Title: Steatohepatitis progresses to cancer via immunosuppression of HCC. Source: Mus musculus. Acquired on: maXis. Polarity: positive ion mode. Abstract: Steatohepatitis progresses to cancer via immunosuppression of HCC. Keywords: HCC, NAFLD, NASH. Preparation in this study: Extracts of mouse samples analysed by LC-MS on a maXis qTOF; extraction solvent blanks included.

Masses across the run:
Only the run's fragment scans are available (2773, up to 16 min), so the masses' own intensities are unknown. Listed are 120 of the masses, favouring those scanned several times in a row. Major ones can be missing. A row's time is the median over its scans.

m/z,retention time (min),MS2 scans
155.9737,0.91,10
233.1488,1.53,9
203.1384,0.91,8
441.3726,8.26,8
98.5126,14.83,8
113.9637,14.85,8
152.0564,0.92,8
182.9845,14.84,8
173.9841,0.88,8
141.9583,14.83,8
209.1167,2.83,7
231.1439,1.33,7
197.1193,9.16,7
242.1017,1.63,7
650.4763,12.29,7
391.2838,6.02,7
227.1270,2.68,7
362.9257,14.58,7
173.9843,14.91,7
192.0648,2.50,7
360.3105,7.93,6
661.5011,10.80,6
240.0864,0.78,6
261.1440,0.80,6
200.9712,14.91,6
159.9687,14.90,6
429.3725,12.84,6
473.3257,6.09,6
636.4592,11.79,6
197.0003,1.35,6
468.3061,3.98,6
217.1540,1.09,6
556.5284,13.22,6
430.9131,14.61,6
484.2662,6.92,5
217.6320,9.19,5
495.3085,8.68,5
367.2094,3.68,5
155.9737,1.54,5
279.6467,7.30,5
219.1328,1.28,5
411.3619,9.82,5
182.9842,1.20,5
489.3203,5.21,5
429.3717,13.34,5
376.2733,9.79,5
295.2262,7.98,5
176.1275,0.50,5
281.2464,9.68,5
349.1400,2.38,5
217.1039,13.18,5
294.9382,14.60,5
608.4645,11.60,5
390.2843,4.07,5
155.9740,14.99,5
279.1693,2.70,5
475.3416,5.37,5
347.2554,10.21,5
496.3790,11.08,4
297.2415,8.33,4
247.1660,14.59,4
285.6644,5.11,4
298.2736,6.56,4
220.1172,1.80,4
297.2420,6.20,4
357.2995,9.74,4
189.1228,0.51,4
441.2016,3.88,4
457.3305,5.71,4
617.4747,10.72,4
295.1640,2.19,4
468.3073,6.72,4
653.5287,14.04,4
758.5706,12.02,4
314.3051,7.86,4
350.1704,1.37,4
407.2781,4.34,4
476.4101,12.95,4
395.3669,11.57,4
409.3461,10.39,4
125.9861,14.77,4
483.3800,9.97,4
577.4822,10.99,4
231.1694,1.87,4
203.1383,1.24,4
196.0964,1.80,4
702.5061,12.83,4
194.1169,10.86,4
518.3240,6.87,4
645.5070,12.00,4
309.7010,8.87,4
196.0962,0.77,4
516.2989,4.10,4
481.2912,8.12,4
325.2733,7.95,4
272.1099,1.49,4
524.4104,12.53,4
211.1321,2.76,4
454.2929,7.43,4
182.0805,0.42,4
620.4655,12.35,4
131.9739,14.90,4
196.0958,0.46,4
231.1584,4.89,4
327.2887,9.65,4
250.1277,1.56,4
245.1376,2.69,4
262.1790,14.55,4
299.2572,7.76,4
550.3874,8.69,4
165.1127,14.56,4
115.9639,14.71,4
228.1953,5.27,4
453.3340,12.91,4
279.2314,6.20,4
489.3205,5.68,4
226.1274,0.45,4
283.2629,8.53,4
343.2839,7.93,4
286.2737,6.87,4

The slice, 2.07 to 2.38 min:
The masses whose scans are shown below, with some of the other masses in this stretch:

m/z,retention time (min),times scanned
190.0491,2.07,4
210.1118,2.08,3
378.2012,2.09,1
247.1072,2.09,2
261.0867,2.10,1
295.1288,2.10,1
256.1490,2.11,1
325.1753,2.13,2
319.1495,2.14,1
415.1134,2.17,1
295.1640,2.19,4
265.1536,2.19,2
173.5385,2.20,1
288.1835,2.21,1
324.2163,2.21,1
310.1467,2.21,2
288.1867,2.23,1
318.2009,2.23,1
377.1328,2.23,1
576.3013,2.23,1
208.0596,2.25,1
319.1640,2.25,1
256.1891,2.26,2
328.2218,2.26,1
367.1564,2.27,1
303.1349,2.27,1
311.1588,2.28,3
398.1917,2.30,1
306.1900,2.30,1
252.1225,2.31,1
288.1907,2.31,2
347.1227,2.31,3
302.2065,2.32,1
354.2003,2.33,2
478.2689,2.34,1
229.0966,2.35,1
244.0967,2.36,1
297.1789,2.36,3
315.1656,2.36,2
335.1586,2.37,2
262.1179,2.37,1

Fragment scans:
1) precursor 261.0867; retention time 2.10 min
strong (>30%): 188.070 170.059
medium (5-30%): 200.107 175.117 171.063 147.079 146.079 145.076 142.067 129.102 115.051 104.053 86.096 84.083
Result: Tentative composition C13H13N2O4+. Confidence 0.63.
Ranked candidates for C13H12N2O4 [M+H]+:
0.38 O=C(O)C1Cc2c([nH]c3ccccc23)C(C(=O)O)N1
0.62 not listed
Peak formulas, by exact mass:
m/z 145.076 C9H9N2+
m/z 147.079 C10H11O+
m/z 170.059 C11H8NO+ (loss of C2H5NO3)
m/z 188.070 C11H10NO2+ (loss of C2H3NO2)

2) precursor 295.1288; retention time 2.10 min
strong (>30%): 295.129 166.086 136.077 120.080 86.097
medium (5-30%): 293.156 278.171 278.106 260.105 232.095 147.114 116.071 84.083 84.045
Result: Tentatively Glutamylphenylalanine, NC(CCC(=O)NC(Cc1ccccc1)C(=O)O)C(=O)O (C14H18N2O5, [M+H]+). Confidence 0.61. Likely class: Carboxylic acids and derivatives.
Ranked candidates for C14H18N2O5 [M+H]+:
0.61 Glutamylphenylalanine, NC(CCC(=O)NC(Cc1ccccc1)C(=O)O)C(=O)O
0.39 not listed
Peak formulas, by exact mass:
m/z 84.045 C4H6NO+
m/z 86.097 C5H12N+
m/z 116.071 C5H10NO2+
m/z 120.080 C8H10N+
m/z 166.086 C9H12NO2+
m/z 232.095 C13H14NO3+ (loss of CH5NO2)
m/z 295.129 C14H19N2O5+ precursor

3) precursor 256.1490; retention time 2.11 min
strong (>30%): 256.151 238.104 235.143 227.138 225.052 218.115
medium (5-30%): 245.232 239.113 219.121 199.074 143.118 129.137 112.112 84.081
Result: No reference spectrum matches. Formula: undetermined. Small ions: 112.112 C7H14N+, 84.081 C5H10N+. Often a marker: 84.081 (lysine or pipecolate immonium); isomers are possible.

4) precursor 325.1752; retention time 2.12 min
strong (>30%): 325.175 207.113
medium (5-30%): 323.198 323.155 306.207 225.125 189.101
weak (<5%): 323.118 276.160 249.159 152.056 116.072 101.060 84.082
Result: Tentative composition C16H25N2O5+. This ion alone may not settle the call. Confidence 0.62.
Peak formulas, by exact mass:
m/z 84.082 C5H10N+
m/z 101.060 C5H9O2+
m/z 152.056 C4H10NO5+
m/z 189.101 C11H13N2O+
m/z 207.113 C11H15N2O2+
m/z 249.159 C14H21N2O2+ (loss of C2H4O3)
m/z 325.175 C16H25N2O5+ precursor

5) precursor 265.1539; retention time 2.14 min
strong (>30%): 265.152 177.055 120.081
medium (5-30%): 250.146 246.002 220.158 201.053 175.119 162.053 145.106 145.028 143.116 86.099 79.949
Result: Ion C14H21N2O3+, likely [M+H]+ of C14H20N2O3; structure open. Confidence 0.81.
Peak formulas, by exact mass:
m/z 120.081 C8H10N+
m/z 145.028 C9H5O2+
m/z 177.055 C10H9O3+ (loss of C4H12N2)
m/z 265.152 C14H21N2O3+ precursor

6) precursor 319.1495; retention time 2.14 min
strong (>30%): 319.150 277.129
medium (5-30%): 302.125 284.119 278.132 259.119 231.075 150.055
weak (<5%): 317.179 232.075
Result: Tentative composition C14H19N6O3+. Confidence 0.77.
Peak formulas, by exact mass:
m/z 150.055 C8H8NO2+
m/z 231.075 C12H11N2O3+ (loss of C2H8N4)
m/z 259.119 C13H15N4O2+ (loss of CH4N2O)
m/z 277.129 C13H17N4O3+ (loss of CH2N2)
m/z 302.125 C14H16N5O3+ (loss of NH3)
m/z 319.150 C14H19N6O3+ precursor

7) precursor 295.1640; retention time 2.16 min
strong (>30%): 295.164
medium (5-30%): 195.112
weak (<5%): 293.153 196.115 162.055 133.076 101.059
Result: Tentative composition C15H23N2O4+. Confidence 0.71.
Peak formulas, by exact mass:
m/z 101.059 C5H9O2+
m/z 133.076 C8H9N2+
m/z 162.055 C9H8NO2+
m/z 195.112 C10H15N2O2+
m/z 295.164 C15H23N2O4+ precursor

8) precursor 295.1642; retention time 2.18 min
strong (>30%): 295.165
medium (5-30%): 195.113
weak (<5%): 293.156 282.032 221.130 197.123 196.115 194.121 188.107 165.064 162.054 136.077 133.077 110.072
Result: Ion C15H23N2O4+, likely [M+H]+ of C15H22N2O4; structure open. A better scan would help confirm this. Confidence 0.75.
Peak formulas, by exact mass:
m/z 133.077 C8H9N2+
m/z 162.054 C9H8NO2+
m/z 188.107 C12H14NO+
m/z 195.113 C10H15N2O2+
m/z 295.165 C15H23N2O4+ precursor

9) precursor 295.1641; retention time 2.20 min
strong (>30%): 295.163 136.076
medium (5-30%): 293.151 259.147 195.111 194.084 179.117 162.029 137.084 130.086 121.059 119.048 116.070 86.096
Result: Tentatively H-Tyr-Leu-OH, CC(C)CC(NC(=O)C(N)Cc1ccc(O)cc1)C(=O)O or a related isomer (C15H22N2O4, [M+H]+). Confidence 0.58. Likely class: Carboxylic acids and derivatives.
Ranked candidates for C15H22N2O4 [M+H]+:
0.14 H-Tyr-Leu-OH, CC(C)CC(NC(=O)C(N)Cc1ccc(O)cc1)C(=O)O
0.05 H-Tyr-Ile-OH, CCC(C)C(NC(=O)C(N)Cc1ccc(O)cc1)C(=O)O
0.05 CCCCC(NC(=O)C(N)Cc1ccc(O)cc1)C(=O)O
0.76 not listed
Peak formulas, by exact mass:
m/z 86.096 C5H12N+
m/z 116.070 C5H10NO2+
m/z 119.048 C8H7O+
m/z 130.086 C6H12NO2+
m/z 136.076 C8H10NO+
m/z 179.117 C10H15N2O+
m/z 295.163 C15H23N2O4+ precursor

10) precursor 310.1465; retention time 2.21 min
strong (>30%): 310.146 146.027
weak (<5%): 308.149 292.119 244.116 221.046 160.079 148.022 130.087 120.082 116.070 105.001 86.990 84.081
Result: Tentative composition C16H24NO3S+. A better scan would help confirm this. Confidence 0.72.
Peak formulas, by exact mass:
m/z 84.081 C5H10N+
m/z 86.990 C3H3OS+
m/z 105.001 C3H5O2S+
m/z 116.070 C5H10NO2+
m/z 130.087 C6H12NO2+
m/z 146.027 C5H8NO2S+
m/z 148.022 C8H6NS+
m/z 160.079 C7H14NOS+
m/z 244.116 C15H18NS+
m/z 310.146 C16H24NO3S+ precursor

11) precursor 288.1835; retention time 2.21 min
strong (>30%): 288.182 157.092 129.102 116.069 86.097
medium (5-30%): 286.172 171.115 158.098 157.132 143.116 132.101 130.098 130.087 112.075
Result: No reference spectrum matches. Formula: undetermined. Small ions: 86.097 C5H12N+. Often a marker: 86.097 (leucine or isoleucine immonium); isomers are possible.

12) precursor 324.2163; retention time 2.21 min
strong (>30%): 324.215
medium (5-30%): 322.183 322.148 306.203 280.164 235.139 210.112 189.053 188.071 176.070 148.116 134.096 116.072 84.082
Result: Tentative composition C18H30NO4+. A better scan would help confirm this.

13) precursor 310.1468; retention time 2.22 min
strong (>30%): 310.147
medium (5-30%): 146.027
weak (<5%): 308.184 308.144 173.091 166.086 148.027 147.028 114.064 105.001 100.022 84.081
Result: Tentative composition C16H24NO3S+. Confidence 0.60.
Ranked candidates for C16H23NO3S [M+H]+:
0.20 CCC(C)(C)c1ccc(OCC2NC(C(=O)O)CS2)cc1
0.05 Cc1ccc(C(C)(C)C)c(OCC2NC(C(=O)O)CS2)c1
0.75 not listed
Peak formulas, by exact mass:
m/z 84.081 C5H10N+
m/z 100.022 C4H6NS+
m/z 105.001 C3H5O2S+
m/z 146.027 C5H8NO2S+
m/z 166.086 C9H12NO2+
m/z 310.147 C16H24NO3S+ precursor

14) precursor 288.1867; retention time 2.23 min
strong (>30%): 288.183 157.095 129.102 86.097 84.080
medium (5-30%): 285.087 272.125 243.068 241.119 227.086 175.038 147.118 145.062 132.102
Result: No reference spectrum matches. Formula: undetermined. Small ions: 86.097 C5H12N+, 84.080 C5H10N+. Often a marker: 86.097 (leucine or isoleucine immonium), 84.080 (lysine or pipecolate immonium); isomers are possible.

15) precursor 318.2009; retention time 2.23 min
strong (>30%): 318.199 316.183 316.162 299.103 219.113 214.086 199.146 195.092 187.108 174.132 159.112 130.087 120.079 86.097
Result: The ion is C14H28N3O5+. A better scan would help confirm this.

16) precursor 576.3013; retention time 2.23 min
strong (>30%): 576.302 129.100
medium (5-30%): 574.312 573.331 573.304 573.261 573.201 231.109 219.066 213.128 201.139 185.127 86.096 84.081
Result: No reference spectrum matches. Formula: undetermined. Small ions: 86.096 C5H12N+, 84.081 C5H10N+. Often a marker: 86.096 (leucine or isoleucine immonium), 84.081 (lysine or pipecolate immonium); isomers are possible.

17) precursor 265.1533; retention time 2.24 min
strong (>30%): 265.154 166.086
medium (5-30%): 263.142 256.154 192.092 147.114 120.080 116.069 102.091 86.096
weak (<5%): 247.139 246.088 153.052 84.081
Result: Tentative composition C14H21N2O3+. Confidence 0.58.
Ranked candidates for C14H20N2O3 [M+H]+:
0.14 Valylphenylalanine, CC(C)C(N)C(=O)NC(Cc1ccccc1)C(=O)O
0.04 Phenamide, CC(C)(N)CC(=O)NC(Cc1ccccc1)C(=O)O
0.82 not listed
Peak formulas, by exact mass:
m/z 84.081 C5H10N+
m/z 86.096 C5H12N+
m/z 102.091 C5H12NO+
m/z 120.080 C8H10N+
m/z 166.086 C9H12NO2+ (loss of C5H9NO)
m/z 265.154 C14H21N2O3+ precursor

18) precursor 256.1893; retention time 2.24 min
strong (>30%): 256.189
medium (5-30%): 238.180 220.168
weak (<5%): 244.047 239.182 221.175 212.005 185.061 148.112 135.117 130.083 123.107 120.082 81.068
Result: Tentative composition C14H26NO3+. Confidence 0.60.
Peak formulas, by exact mass:
m/z 135.117 C10H15+
m/z 220.168 C14H22NO+ (loss of 2 H2O)
m/z 238.180 C14H24NO2+ (loss of H2O)
m/z 256.189 C14H26NO3+ precursor

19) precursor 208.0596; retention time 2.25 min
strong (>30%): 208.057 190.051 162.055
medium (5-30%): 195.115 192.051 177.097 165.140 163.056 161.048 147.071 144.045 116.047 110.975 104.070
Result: Ion C10H10NO4+, likely [M+H]+ of C10H9NO4; structure open. A better scan would help confirm this. Confidence 0.80.
Ranked candidates for C10H9NO4 [M+H]+:
0.11 2-(7-hydroxy-2-oxo-1,3-dihydroindol-3-yl)acetic acid, O=C(O)CC1C(=O)Nc2c(O)cccc21
0.04 2-(6-hydroxy-2-oxo-1,3-dihydroindol-3-yl)acetic acid, O=C(O)CC1C(=O)Nc2cc(O)ccc21
0.85 not listed
Peak formulas, by exact mass:
m/z 162.055 C9H8NO2+ (loss of CH2O2)
m/z 190.051 C10H8NO3+ (loss of H2O)

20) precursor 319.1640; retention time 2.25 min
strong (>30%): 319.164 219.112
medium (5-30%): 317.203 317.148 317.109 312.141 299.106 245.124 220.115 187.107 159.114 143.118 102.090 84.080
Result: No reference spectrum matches. Formula: undetermined. Small ions: 84.080 C5H10N+. Often a marker: 84.080 (lysine or pipecolate immonium); isomers are possible.

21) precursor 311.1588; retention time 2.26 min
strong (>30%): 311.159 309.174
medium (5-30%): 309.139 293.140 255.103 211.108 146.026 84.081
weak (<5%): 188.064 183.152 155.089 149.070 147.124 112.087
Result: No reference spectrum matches. Formula: undetermined. Small ions: 147.124 C5H15N4O+, 84.081 C5H10N+. Often a marker: 84.081 (lysine or pipecolate immonium); isomers are possible.

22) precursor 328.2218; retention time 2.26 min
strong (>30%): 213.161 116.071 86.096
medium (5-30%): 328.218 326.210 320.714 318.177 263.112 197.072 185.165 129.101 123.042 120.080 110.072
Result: Tentative composition C16H30N3O4+.

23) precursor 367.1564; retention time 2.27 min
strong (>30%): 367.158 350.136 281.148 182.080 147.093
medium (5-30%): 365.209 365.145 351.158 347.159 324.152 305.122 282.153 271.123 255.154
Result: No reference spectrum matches. Formula: undetermined. Precursor loses HNCO to 324.152.

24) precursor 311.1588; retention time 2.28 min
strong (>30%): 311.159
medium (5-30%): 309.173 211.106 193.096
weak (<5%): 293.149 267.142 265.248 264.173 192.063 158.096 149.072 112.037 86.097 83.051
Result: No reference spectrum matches. Formula: undetermined. Precursor loses H2O to 293.149. Small ions: 158.096 C11H12N+, 86.097 C5H12N+. Often a marker: 86.097 (leucine or isoleucine immonium); isomers are possible.

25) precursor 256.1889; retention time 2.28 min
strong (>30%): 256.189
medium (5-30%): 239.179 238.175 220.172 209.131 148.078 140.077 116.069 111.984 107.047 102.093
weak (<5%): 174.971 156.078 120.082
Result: Tentative composition C14H26NO3+. A better scan would help confirm this.

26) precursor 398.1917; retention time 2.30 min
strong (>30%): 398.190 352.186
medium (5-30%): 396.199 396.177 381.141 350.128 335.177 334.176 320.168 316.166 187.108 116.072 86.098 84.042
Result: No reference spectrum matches. Formula: undetermined. Precursor loses CH2O2 to 352.186, CH2O2 + H2O to 334.176. Small ions: 116.072 C5H10NO2+.

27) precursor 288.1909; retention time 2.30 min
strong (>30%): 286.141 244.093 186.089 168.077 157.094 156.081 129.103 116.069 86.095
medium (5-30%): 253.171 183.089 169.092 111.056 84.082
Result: Tentative composition C13H26N3O4+. A better scan would help confirm this.

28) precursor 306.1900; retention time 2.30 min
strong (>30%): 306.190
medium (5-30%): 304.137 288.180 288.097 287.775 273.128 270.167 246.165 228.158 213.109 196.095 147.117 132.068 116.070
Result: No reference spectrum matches. Formula: undetermined. Precursor loses H2O to 288.180. Small ions: 147.117 C11H15+, 116.070 C5H10NO2+.

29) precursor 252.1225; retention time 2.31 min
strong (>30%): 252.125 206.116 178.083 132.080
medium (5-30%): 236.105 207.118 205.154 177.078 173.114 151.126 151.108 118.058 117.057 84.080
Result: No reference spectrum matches. Formula: undetermined. Small ions: 132.080 C9H10N+, 84.080 C5H10N+. Often a marker: 84.080 (lysine or pipecolate immonium); isomers are possible.

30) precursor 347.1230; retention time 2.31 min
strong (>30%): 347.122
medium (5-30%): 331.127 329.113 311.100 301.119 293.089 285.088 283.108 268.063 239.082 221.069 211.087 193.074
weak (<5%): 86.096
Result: Ion C17H19N2O6+, likely [M+H]+ of C17H18N2O6; structure open. Confidence 0.77.
Peak formulas, by exact mass:
m/z 86.096 C5H12N+
m/z 193.074 C10H11NO3+•
m/z 211.087 C13H11N2O+
m/z 221.069 C14H9N2O+
m/z 239.082 C14H11N2O2+
m/z 283.108 C16H15N2O3+ (loss of CH2O2 + H2O)
m/z 285.088 C15H13N2O4+ (loss of C2H6O2)
m/z 293.089 C14H15NO6+•
m/z 301.119 C16H17N2O4+ (loss of CH2O2)
m/z 311.100 C17H15N2O4+ (loss of 2 H2O)
m/z 329.113 C17H17N2O5+ (loss of H2O)
m/z 347.122 C17H19N2O6+ precursor

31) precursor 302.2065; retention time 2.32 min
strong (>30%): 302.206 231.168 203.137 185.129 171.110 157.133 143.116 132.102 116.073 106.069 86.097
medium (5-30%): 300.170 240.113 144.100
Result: The ion is C14H28N3O4+. Some main peaks are unassigned, so the spectrum may be mixed.

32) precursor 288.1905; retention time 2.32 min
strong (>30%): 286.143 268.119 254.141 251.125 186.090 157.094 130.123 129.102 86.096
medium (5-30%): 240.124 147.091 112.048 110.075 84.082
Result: The ion is C13H26N3O4+. A better scan would help confirm this.

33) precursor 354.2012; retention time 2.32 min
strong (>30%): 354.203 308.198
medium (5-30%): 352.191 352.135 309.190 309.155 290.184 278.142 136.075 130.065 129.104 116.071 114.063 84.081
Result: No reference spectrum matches. Formula: undetermined. Precursor loses CH2O2 + H2O to 290.184. Small ions: 130.065 C9H8N+, 116.071 C5H10NO2+, 84.081 C5H10N+. Often a marker: 130.065 (indole methylene), 84.081 (lysine or pipecolate immonium); isomers are possible.

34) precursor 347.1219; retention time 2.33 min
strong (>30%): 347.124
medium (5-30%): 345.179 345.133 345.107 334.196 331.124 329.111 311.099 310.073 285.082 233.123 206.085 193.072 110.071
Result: Tentative composition C17H19N2O6+. A better scan would help confirm this.

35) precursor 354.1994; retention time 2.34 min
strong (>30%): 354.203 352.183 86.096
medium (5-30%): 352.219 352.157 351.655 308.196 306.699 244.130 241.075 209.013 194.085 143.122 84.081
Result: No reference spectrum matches. Formula: undetermined. Small ions: 86.096 C5H12N+, 84.081 C5H10N+. Often a marker: 86.096 (leucine or isoleucine immonium), 84.081 (lysine or pipecolate immonium); isomers are possible.

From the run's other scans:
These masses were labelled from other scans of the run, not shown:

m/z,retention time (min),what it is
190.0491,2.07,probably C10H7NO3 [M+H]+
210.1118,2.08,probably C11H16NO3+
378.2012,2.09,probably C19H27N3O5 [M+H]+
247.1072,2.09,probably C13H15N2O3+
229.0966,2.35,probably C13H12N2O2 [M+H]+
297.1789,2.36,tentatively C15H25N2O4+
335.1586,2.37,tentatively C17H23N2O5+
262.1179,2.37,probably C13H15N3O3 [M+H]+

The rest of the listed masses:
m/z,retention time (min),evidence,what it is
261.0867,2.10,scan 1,tentatively C13H13N2O4+
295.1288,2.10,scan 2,"tentatively Glutamylphenylalanine, C14H18N2O5 [M+H]+"
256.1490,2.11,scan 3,no label
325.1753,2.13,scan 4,tentatively C16H25N2O5+
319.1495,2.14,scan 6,tentatively C14H19N6O3+
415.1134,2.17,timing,probably [2M+H]+ of the molecule that gives 208.0596 (C10H9NO4)
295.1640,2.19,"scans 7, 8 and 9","tentatively H-Tyr-Leu-OH or an isomer, C15H22N2O4 [M+H]+"
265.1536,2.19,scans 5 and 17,probably C14H20N2O3 [M+H]+
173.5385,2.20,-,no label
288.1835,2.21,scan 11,no label
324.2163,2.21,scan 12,tentatively C18H30NO4+
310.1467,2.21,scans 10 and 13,tentatively C16H24NO3S+
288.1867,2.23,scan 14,no label
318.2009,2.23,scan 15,probably C14H28N3O5+
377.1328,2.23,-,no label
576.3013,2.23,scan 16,no label
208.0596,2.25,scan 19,probably C10H9NO4 [M+H]+
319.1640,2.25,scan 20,no label
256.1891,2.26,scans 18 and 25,tentatively C14H26NO3+
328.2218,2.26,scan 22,tentatively C16H30N3O4+
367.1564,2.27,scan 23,no label
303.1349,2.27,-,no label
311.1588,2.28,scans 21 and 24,no label
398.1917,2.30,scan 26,no label
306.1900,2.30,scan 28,no label
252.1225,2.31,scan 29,no label
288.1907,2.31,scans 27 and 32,tentatively C13H26N3O4+
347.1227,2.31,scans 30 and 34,probably C17H18N2O6 [M+H]+
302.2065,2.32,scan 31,probably C14H28N3O4+ (the spectrum may be mixed)
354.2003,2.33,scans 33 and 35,no label
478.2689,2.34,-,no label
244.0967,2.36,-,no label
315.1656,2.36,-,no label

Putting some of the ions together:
- At 2.25 min, 2 masses probably come from one molecule, C10H9NO4: 208.0596 [M+H]+ and 415.1134 [2M+H]+.